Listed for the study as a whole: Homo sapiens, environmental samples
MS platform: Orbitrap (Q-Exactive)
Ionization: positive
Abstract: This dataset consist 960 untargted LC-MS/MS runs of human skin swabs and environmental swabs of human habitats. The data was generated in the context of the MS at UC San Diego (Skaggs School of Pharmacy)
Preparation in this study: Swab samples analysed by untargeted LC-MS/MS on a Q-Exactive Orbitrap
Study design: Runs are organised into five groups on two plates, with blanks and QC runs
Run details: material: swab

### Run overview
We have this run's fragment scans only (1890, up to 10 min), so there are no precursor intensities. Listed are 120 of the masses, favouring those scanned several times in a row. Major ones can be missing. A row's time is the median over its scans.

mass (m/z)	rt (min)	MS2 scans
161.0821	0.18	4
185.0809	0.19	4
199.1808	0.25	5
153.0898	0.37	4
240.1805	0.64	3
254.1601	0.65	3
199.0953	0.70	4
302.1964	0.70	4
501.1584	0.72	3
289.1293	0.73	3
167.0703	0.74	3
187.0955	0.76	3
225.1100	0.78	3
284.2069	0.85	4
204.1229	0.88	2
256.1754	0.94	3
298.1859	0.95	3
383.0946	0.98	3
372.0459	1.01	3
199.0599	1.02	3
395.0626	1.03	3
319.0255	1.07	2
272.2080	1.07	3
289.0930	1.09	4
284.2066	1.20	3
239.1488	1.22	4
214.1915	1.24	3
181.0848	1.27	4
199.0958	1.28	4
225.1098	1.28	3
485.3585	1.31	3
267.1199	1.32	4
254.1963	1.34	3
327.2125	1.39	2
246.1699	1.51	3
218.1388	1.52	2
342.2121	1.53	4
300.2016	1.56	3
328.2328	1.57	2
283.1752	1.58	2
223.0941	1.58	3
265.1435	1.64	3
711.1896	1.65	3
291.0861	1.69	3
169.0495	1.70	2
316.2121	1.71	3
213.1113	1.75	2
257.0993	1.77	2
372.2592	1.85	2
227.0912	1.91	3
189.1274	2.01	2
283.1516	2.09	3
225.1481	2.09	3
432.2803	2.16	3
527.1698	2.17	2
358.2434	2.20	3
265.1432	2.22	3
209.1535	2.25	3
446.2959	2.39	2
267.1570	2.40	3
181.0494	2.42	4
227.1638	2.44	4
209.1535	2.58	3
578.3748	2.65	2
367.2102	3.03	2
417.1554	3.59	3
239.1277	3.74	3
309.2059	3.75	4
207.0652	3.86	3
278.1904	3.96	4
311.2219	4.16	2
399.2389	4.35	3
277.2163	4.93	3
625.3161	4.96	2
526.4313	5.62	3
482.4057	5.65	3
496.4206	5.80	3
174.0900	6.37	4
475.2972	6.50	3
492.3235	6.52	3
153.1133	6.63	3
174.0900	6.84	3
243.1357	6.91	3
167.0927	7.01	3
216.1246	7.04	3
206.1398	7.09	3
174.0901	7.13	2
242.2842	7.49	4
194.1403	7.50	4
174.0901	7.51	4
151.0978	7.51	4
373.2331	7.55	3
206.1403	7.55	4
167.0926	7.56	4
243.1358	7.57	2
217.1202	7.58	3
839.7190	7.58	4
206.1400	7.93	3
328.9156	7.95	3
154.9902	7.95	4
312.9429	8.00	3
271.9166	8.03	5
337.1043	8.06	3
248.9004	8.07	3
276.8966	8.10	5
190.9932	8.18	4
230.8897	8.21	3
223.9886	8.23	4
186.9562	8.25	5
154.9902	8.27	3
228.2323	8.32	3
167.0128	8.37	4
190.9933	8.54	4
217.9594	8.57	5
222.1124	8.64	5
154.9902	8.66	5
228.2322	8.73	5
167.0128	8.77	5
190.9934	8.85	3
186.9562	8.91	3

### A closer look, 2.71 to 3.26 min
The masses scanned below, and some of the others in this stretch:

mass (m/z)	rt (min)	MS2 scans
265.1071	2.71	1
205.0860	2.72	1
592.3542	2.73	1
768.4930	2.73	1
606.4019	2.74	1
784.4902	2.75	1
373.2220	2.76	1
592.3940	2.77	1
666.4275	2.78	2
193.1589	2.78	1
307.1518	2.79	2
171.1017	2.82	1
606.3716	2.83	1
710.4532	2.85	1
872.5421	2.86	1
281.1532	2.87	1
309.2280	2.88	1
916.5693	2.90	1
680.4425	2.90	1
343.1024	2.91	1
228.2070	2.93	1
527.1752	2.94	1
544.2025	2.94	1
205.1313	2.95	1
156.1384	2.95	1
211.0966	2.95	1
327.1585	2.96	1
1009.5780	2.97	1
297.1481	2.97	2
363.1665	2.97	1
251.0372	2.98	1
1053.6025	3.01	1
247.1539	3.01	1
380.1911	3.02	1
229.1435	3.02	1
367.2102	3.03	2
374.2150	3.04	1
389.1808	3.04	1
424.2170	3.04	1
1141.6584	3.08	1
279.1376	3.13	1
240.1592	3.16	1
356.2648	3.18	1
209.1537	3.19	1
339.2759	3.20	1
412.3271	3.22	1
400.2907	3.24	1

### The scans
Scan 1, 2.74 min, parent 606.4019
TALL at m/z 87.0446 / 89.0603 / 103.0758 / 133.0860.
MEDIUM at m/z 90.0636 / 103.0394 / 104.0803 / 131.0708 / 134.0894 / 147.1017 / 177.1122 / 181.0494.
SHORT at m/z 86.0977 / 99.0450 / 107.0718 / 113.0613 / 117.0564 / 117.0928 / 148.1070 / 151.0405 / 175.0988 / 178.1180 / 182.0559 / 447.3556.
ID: C27H60NO13+; most likely C27H56O13 as [M+NH4]+. No structure assigned. (p = 0.71). Class: Organooxygen compounds.
Chance of each structure for C27H56O13 [M+NH4]+: 0.40 CCOCCOCCOCCOCCOCCOCCOCCOCCOCCOCCOCCOCCOC | 0.06 CCCOCCOCCOCCOCCOCCOCCOCCOCCOCCOCCOCCOCCO | 0.54 none of these
Peak formulas, by exact mass: 181.0494: C9H9O4+ | 177.1122: C8H17O4+ | 147.1017: C7H15O3+ | 131.0708: C6H11O3+ | 103.0758: C5H11O2+ | 103.0394: C4H7O3+ | 89.0603: C4H9O2+ | 87.0446: C4H7O2+

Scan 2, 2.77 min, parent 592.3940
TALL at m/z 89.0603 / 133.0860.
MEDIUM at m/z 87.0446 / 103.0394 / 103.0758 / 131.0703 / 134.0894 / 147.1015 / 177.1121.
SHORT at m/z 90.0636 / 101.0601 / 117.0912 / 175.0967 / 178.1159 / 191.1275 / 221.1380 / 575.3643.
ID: [M+NH4]+ of C26H54O13; a weak lead is OCCOCCOCCOCCOCCOCCCCOCCOCCOCCOCCOCCOCCO or something close to it. (p = 0.51). Class: Organooxygen compounds.
Peak formulas, by exact mass: 191.1275: C9H19O4+ | 177.1121: C8H17O4+ | 147.1015: C7H15O3+ | 131.0703: C6H11O3+ | 103.0758: C5H11O2+ | 103.0394: C4H7O3+ | 89.0603: C4H9O2+ | 87.0446: C4H7O2+

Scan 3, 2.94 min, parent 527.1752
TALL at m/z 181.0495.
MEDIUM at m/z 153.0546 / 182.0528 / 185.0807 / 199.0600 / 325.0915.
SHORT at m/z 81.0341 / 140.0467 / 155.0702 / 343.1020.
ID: [M+H]+ of C24H30O13; a weak lead is COc1cc(C(=O)OCC2OC(Oc3cc(OC)c(OC)c(OC)c3)C(O)C(O)C2O)cc(OC)c1O or something close to it. (p = 0.53). Class: Tannins.
Chance of each structure for C24H30O13 [M+H]+: 0.12 COc1cc(C(=O)OCC2OC(Oc3cc(OC)c(OC)c(OC)c3)C(O)C(O)C2O)cc(OC)c1O | 0.04 COc1cc(OC)c(OC2OC(COC(=O)c3cc(OC)c(O)c(OC)c3)C(O)C(O)C2O)c(OC)c1 (in silico) | 0.84 none of these
Peak formulas, by exact mass: 325.0915: C15H17O8+ | 199.0600: C9H11O5+ | 185.0807: C9H13O4+ | 181.0495: C9H9O4+ | 155.0702: C8H11O3+ | 153.0546: C8H9O3+

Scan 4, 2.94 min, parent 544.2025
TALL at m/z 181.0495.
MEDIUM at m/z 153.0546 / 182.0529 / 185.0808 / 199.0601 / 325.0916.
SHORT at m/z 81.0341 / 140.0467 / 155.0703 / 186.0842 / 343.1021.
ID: Comes out with scan 3, and the two masses fit one molecule, C24H30O13, as [M+H]+ there and [M+NH4]+ here. [M+NH4]+ of C24H30O13; a weak lead is COc1cc(C(=O)OCC2OC(Oc3cc(OC)c(OC)c(OC)c3)C(O)C(O)C2O)cc(OC)c1O or something close to it. (p = 0.53). Class: Tannins.
Chance of each structure for C24H30O13 [M+NH4]+: 0.38 COc1cc(C(=O)OCC2OC(Oc3cc(OC)c(OC)c(OC)c3)C(O)C(O)C2O)cc(OC)c1O | 0.62 none of these
Peak formulas, by exact mass: 343.1021: C15H19O9+ | 325.0916: C15H17O8+ | 199.0601: C9H11O5+ | 185.0808: C9H13O4+ | 181.0495: C9H9O4+ | 153.0546: C8H9O3+

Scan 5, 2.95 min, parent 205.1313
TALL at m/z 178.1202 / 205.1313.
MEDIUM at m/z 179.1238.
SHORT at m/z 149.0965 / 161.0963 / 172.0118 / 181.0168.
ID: Best ion formula, uncertain: C10H18N2NaO+. (p = 0.85).
Peak formulas, by exact mass: 205.1313: precursor | 178.1202: C9H17NNaO+ loss of HCN | 149.0965: C10H13O+

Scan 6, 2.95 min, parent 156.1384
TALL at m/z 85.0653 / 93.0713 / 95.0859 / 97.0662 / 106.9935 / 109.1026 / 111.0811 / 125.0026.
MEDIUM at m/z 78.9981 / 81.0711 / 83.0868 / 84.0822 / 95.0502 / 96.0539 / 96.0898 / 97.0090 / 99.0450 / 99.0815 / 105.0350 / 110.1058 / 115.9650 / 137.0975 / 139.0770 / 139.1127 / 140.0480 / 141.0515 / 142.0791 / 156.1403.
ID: The ion is C9H18NO+.

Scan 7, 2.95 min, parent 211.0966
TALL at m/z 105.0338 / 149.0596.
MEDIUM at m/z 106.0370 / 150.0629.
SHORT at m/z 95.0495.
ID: [M+H]+ of C11H14O4, probably 2-(2-Hydroxyethoxy)ethyl benzoate, O=C(OCCOCCO)c1ccccc1. (p = 0.76). Class: Benzene and substituted derivatives.
Chance of each structure for C11H14O4 [M+H]+: 0.76 2-(2-Hydroxyethoxy)ethyl benzoate, O=C(OCCOCCO)c1ccccc1 | 0.24 none of these
Peak formulas, by exact mass: 149.0596: C9H9O2+ (piece *CCOC(=O)c1ccccc1) | 105.0338: C7H5O+ benzoyl

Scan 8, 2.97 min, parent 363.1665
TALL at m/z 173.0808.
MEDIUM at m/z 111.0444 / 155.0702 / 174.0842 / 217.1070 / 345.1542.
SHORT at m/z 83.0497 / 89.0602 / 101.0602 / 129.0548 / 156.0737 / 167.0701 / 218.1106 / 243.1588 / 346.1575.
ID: [M+H]+ of C16H26O9; best candidate, uncertain: O=C(O)CCCCC(=O)OCCOCCOC(=O)CCCCC(=O)O. (p = 0.56). Class: Carboxylic acids and derivatives.
Chance of each structure for C16H26O9 [M+H]+: 0.56 O=C(O)CCCCC(=O)OCCOCCOC(=O)CCCCC(=O)O | 0.44 none of these
Peak formulas, by exact mass: 345.1542: C16H25O8+ loss of H2O | 217.1070: C10H17O5+ | 173.0808: C8H13O4+ | 155.0702: C8H11O3+ | 111.0444: C6H7O2+

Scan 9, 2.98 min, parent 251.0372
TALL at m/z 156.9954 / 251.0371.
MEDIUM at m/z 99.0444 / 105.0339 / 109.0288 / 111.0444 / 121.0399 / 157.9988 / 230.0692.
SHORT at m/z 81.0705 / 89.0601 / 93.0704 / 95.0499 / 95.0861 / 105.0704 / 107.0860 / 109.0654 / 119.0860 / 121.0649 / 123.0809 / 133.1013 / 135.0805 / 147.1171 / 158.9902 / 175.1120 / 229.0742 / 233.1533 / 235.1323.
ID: Likely Bisphenol S, O=S(=O)(c1ccc(O)cc1)c1ccc(O)cc1 or a close isomer (C12H10O4S, [M+H]+). (p = 0.79). Class: Benzene and substituted derivatives.
Chance of each structure for C12H10O4S [M+H]+: 0.50 Bisphenol S, O=S(=O)(c1ccc(O)cc1)c1ccc(O)cc1 | 0.50 none of these
Peak formulas, by exact mass: 251.0371: precursor | 156.9954: C6H5O3S+ loss of C6H6O | 111.0444: C6H7O2+ | 109.0288: C6H5O2+ | 105.0339: C7H5O+ | 99.0444: C5H7O2+

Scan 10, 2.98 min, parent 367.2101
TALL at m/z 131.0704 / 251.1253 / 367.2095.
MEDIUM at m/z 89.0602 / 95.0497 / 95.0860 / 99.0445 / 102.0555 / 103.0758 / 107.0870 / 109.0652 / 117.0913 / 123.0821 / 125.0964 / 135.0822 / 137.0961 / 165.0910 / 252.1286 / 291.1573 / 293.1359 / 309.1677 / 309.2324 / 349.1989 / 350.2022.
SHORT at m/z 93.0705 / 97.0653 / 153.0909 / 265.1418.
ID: Probably not a sample metabolite as such: magnesium adduct ion, MgC16H36O5Cl+. (p = 0.67)

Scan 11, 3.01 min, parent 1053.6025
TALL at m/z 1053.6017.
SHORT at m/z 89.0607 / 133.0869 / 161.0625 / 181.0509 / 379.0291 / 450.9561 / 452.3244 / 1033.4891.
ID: [2M+H]+ of C24H46O12; best candidate, uncertain: O=C(CCCCCCC(=O)OCCOCCOCCOCCO)OCCOCCOCCOCCO. This ion alone may not settle the call. (p = 0.54).
Peak formulas, by exact mass: 1053.6017: precursor | 379.0291: C16H11O11+ | 181.0509: C9H9O4+ | 89.0607: C4H9O2+

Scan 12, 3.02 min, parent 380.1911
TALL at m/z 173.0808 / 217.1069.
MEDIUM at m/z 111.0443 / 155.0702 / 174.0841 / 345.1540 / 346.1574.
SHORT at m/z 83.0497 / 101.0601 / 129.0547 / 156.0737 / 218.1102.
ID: [M+NH4]+ of C16H26O9, probably O=C(O)CCCCC(=O)OCCOCCOC(=O)CCCCC(=O)O. (p = 0.78). Class: Carboxylic acids and derivatives.
Chance of each structure for C16H26O9 [M+NH4]+: 0.78 O=C(O)CCCCC(=O)OCCOCCOC(=O)CCCCC(=O)O | 0.22 none of these
Peak formulas, by exact mass: 345.1540: C16H25O8+ loss of H2O + NH3 | 217.1069: C10H17O5+ (piece *CCOCCOC(=O)CCCCC(=O)O) | 173.0808: C8H13O4+ (piece *CCOC(=O)CCCCC(=O)O) | 155.0702: C8H11O3+ | 111.0443: C6H7O2+

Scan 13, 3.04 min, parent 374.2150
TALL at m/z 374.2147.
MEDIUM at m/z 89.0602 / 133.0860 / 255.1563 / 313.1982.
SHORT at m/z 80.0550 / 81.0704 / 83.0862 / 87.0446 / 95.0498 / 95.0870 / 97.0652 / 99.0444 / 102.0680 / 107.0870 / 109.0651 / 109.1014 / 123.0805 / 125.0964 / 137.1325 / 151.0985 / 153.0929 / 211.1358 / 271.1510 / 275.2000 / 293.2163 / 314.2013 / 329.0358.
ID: By mass alone: 137.1325 C10H17+, 125.0964 C8H13O+, 109.1014 C8H13+, 109.0651 C7H9O+, 99.0444 C5H7O2+, 97.0652 C6H9O+, 95.0498 C6H7O+, 89.0602 C4H9O2+, 87.0446 C4H7O2+, 83.0862 C6H11+, 81.0704 C6H9+. Often a marker: 89.0602 (polyethylene glycol unit); isomers are possible.

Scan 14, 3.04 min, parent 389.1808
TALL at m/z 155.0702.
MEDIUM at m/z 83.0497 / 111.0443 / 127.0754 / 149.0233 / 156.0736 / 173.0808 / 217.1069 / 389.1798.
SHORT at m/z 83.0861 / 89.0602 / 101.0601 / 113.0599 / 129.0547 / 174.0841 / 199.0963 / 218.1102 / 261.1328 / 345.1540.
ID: [M+H]+ of C18H28O9; best candidate, uncertain: 1,4,7,14,17-pentaoxacyclotricosane-8,13,18,23-tetrone, O=C1CCCCC(=O)OCCOC(=O)CCCCC(=O)OCCOCCO1. (p = 0.53).
Chance of each structure for C18H28O9 [M+H]+: 0.53 1,4,7,14,17-pentaoxacyclotricosane-8,13,18,23-tetrone, O=C1CCCCC(=O)OCCOC(=O)CCCCC(=O)OCCOCCO1 | 0.47 none of these
Peak formulas, by exact mass: 389.1798: precursor | 345.1540: C16H25O8+ loss of C2H4O | 217.1069: C10H17O5+ | 173.0808: C8H13O4+ | 155.0702: C8H11O3+ | 149.0233: C8H5O3+ | 127.0754: C7H11O2+ | 111.0443: C6H7O2+ | 83.0497: C5H7O+

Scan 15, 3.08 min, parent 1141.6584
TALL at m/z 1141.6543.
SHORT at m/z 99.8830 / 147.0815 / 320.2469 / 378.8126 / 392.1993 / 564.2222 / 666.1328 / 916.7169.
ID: Best ion formula, uncertain: C50H102NaO26+. This ion alone may not settle the call.

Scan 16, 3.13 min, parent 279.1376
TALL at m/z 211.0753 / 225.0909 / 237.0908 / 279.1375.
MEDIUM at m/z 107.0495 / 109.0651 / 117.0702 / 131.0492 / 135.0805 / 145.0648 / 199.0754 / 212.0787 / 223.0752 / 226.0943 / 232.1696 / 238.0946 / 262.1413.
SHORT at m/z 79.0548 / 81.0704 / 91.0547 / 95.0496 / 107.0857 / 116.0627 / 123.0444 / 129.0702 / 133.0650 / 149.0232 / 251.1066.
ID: [M+H]+ of C19H18O2; a weak lead is Oc1ccc2cc1Oc1ccc(cc1)CCC=CC=CC2 or something close to it. (p = 0.51).
Chance of each structure for C19H18O2 [M+H]+: 0.41 Oc1ccc2cc1Oc1ccc(cc1)CCC=CC=CC2 | 0.03 Oc1ccc2cc1-c1cc(ccc1O)CCC=CC=CC2 | 0.56 none of these
Peak formulas, by exact mass: 279.1375: precursor | 251.1066: C17H15O2+ loss of C2H4 | 237.0908: C16H13O2+ loss of C3H6 | 225.0909: C15H13O2+ loss of C4H6 | 223.0752: C15H11O2+ loss of C4H8 | 211.0753: C14H11O2+ loss of C5H8 | 199.0754: C13H11O2+ loss of C6H8 | 145.0648: C10H9O+ | 135.0805: C9H11O+ | 133.0650: C9H9O+ | 131.0492: C9H7O+ | 129.0702: C10H9+ | 123.0444: C7H7O2+ | 117.0702: C9H9+ | 109.0651: C7H9O+ | 107.0857: C8H11+ | 107.0495: C7H7O+ | 95.0496: C6H7O+ | 91.0547: C7H7+ | 81.0704: C6H9+ | 79.0548: C6H7+

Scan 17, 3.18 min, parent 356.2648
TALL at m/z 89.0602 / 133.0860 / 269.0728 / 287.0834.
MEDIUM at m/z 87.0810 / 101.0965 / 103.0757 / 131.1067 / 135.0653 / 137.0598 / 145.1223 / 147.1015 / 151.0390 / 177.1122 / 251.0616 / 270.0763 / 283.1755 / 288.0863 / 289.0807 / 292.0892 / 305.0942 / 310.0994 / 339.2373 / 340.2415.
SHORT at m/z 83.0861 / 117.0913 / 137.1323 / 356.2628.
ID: Best ion formula, uncertain: C16H38NO7+. (p = 0.51).
Chance of each structure for C16H34O7 [M+NH4]+: 0.24 CCCCOCCOCCOCCOCCOCCOCCO | 0.76 none of these
Peak formulas, by exact mass: 356.2628: precursor | 339.2373: C16H35O7+ loss of NH3 | 283.1755: C12H27O7+ loss of C4H11N | 177.1122: C8H17O4+ | 147.1015: C7H15O3+ | 145.1223: C8H17O2+ | 137.1323: C10H17+ | 137.0598: C8H9O2+ | 135.0653: C5H11O4+ | 131.1067: C7H15O2+ | 117.0913: C6H13O2+ | 103.0757: C5H11O2+ | 101.0965: C6H13O+ | 89.0602: C4H9O2+ | 87.0810: C5H11O+ | 83.0861: C6H11+

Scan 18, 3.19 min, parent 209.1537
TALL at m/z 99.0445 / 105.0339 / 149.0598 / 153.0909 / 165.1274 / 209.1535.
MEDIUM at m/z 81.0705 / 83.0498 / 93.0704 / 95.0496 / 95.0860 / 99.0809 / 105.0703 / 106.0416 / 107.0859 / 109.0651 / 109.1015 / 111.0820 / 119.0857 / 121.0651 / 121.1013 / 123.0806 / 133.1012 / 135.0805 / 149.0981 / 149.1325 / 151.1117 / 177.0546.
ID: C13H21O2+; most likely C13H20O2 as [M+H]+. No structure assigned. (p = 0.86).
Peak formulas, by exact mass: 209.1535: precursor | 165.1274: C11H17O+ loss of C2H4O | 153.0909: C9H13O2+ loss of C4H8 | 151.1117: C10H15O+ loss of C3H6O | 149.1325: C11H17+ loss of C2H4O2 | 135.0805: C9H11O+ loss of C4H10O | 123.0806: C8H11O+ loss of C5H10O | 121.1013: C9H13+ loss of C4H8O2 | 121.0651: C8H9O+ loss of C5H12O | 119.0857: C9H11+ loss of C4H10O2 | 109.1015: C8H13+ | 109.0651: C7H9O+ | 107.0859: C8H11+ | 106.0416: C7H6O+• | 105.0703: C8H9+ | 105.0339: C7H5O+ | 99.0809: C6H11O+ | 99.0445: C5H7O2+ | 95.0860: C7H11+ | 95.0496: C6H7O+ | 93.0704: C7H9+ | 83.0498: C5H7O+ | 81.0705: C6H9+

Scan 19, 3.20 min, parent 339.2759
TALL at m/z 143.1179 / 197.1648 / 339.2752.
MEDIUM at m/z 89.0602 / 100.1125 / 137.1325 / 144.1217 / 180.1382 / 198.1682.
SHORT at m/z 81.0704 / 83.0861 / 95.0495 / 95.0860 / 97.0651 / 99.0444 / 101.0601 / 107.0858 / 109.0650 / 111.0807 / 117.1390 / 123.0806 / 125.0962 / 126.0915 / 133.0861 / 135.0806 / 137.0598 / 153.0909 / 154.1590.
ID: C18H35N4O2+; most likely C18H34N4O2 as [M+H]+. No structure assigned. (p = 0.82).
Chance of each structure for C18H34N4O2 [M+H]+: 0.20 CC1(C)CC(N=C=O)CC(C)(CNC(=O)NCCCCCCN)C1 (in silico) | 0.80 none of these
Peak formulas, by exact mass: 339.2752: precursor | 197.1648: C11H21N2O+ | 180.1382: C11H18NO+ | 143.1179: C7H15N2O+ | 137.1325: C10H17+ | 117.1390: C6H17N2+ | 101.0601: C5H9O2+ | 100.1125: C6H14N+

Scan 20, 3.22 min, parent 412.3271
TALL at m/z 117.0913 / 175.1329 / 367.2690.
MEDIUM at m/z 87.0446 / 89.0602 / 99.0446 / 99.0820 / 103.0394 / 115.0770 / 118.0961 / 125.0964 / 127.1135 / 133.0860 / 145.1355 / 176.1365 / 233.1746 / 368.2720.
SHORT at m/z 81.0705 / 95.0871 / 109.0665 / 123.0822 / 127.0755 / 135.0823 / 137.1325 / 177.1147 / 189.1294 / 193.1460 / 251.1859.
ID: Best ion formula, uncertain: C20H46NO7+. (p = 0.56).
Chance of each structure for C20H42O7 [M+NH4]+: 0.21 CCOCC(C)OCC(C)OCC(C)OCC(C)OCC(C)OCC(C)O | 0.09 CCOC(C)COC(C)COC(C)COC(C)COC(C)COC(C)CO | 0.70 none of these
Peak formulas, by exact mass: 367.2690: C18H39O7+ loss of C2H7N | 251.1859: C12H27O5+ | 175.1329: C9H19O3+ | 137.1325: C10H17+ | 125.0964: C8H13O+ | 117.0913: C6H13O2+ | 103.0394: C4H7O3+ | 99.0446: C5H7O2+ | 89.0602: C4H9O2+ | 87.0446: C4H7O2+ | 81.0705: C6H9+

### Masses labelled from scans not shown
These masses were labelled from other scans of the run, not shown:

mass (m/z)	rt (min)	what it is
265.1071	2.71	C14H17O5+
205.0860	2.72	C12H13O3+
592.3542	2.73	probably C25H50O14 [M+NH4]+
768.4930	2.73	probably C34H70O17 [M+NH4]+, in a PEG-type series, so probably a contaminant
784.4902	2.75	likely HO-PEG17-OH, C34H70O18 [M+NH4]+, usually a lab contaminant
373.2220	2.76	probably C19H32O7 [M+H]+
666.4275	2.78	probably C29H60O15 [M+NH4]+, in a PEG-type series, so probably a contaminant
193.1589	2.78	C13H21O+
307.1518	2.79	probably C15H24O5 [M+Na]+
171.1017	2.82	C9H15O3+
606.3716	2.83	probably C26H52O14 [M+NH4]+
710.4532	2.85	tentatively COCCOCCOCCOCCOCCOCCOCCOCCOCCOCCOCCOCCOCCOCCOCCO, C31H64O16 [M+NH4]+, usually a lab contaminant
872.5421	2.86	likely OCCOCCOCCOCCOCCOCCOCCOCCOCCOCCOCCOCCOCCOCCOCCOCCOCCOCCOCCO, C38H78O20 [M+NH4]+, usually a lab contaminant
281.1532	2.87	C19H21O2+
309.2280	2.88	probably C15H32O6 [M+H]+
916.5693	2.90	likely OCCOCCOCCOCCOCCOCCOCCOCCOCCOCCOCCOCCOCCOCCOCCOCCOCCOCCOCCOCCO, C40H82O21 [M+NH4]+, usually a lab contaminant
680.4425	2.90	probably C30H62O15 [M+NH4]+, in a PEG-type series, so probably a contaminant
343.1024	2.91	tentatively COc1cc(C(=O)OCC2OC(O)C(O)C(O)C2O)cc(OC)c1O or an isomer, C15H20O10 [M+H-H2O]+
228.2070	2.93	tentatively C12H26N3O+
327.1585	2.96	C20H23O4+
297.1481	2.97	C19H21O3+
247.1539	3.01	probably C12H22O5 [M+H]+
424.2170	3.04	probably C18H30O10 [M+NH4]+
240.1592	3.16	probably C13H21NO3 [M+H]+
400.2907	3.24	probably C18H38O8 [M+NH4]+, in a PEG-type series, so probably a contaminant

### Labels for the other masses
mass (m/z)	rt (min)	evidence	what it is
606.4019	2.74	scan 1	probably C27H56O13 [M+NH4]+
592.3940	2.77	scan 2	tentatively OCCOCCOCCOCCOCCOCCCCOCCOCCOCCOCCOCCOCCO or an isomer, C26H54O13 [M+NH4]+, usually a lab contaminant
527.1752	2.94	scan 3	tentatively COc1cc(C(=O)OCC2OC(Oc3cc(OC)c(OC)c(OC)c3)C(O)C(O)C2O)cc(OC)c1O or an isomer, C24H30O13 [M+H]+
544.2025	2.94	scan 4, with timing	probably [M+NH4]+ of the molecule that gives 527.1752 (C24H30O13)
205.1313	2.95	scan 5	tentatively C10H18N2NaO+
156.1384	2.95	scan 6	probably C9H18NO+
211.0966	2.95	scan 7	likely 2-(2-Hydroxyethoxy)ethyl benzoate, C11H14O4 [M+H]+, usually a lab contaminant
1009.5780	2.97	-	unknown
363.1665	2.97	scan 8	tentatively O=C(O)CCCCC(=O)OCCOCCOC(=O)CCCCC(=O)O, C16H26O9 [M+H]+, usually a lab contaminant
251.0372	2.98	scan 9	likely Bisphenol S or an isomer, C12H10O4S [M+H]+, usually a lab contaminant
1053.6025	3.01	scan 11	tentatively O=C(CCCCCCC(=O)OCCOCCOCCOCCO)OCCOCCOCCOCCO, C24H46O12 [2M+H]+, usually a lab contaminant
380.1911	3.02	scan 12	likely O=C(O)CCCCC(=O)OCCOCCOC(=O)CCCCC(=O)O, C16H26O9 [M+NH4]+, usually a lab contaminant
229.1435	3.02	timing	probably [M+H-H2O]+ of the molecule that gives 247.1539 (C12H22O5)
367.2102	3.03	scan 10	probably a magnesium adduct ion
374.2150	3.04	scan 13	unknown
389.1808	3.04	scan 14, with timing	tentatively 1,4,7,14,17-pentaoxacyclotricosane-8,13,18,23-tetrone, C18H28O9 [M+H]+, usually a lab contaminant, though it may just be [M+H-H2O]+ of the molecule that gives 424.2170 (C18H30O10)
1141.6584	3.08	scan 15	tentatively C50H102NaO26+
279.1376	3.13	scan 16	tentatively Oc1ccc2cc1Oc1ccc(cc1)CCC=CC=CC2 or an isomer, C19H18O2 [M+H]+
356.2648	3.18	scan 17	tentatively C16H38NO7+, in a PEG-type series, so probably a contaminant
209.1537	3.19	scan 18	probably C13H20O2 [M+H]+
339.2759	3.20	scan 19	probably C18H34N4O2 [M+H]+
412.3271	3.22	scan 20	tentatively C20H46NO7+

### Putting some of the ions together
- At 2.94 min, 2 masses probably come from one molecule, tentatively COc1cc(C(=O)OCC2OC(Oc3cc(OC)c(OC)c(OC)c3)C(O)C(O)C2O)cc(OC)c1O or an isomer (C24H30O13): 527.1752 [M+H]+ and 544.2025 [M+NH4]+.
- At 3.01 min, 2 masses probably come from one molecule, C12H22O5: 247.1539 [M+H]+ and 229.1435 [M+H-H2O]+.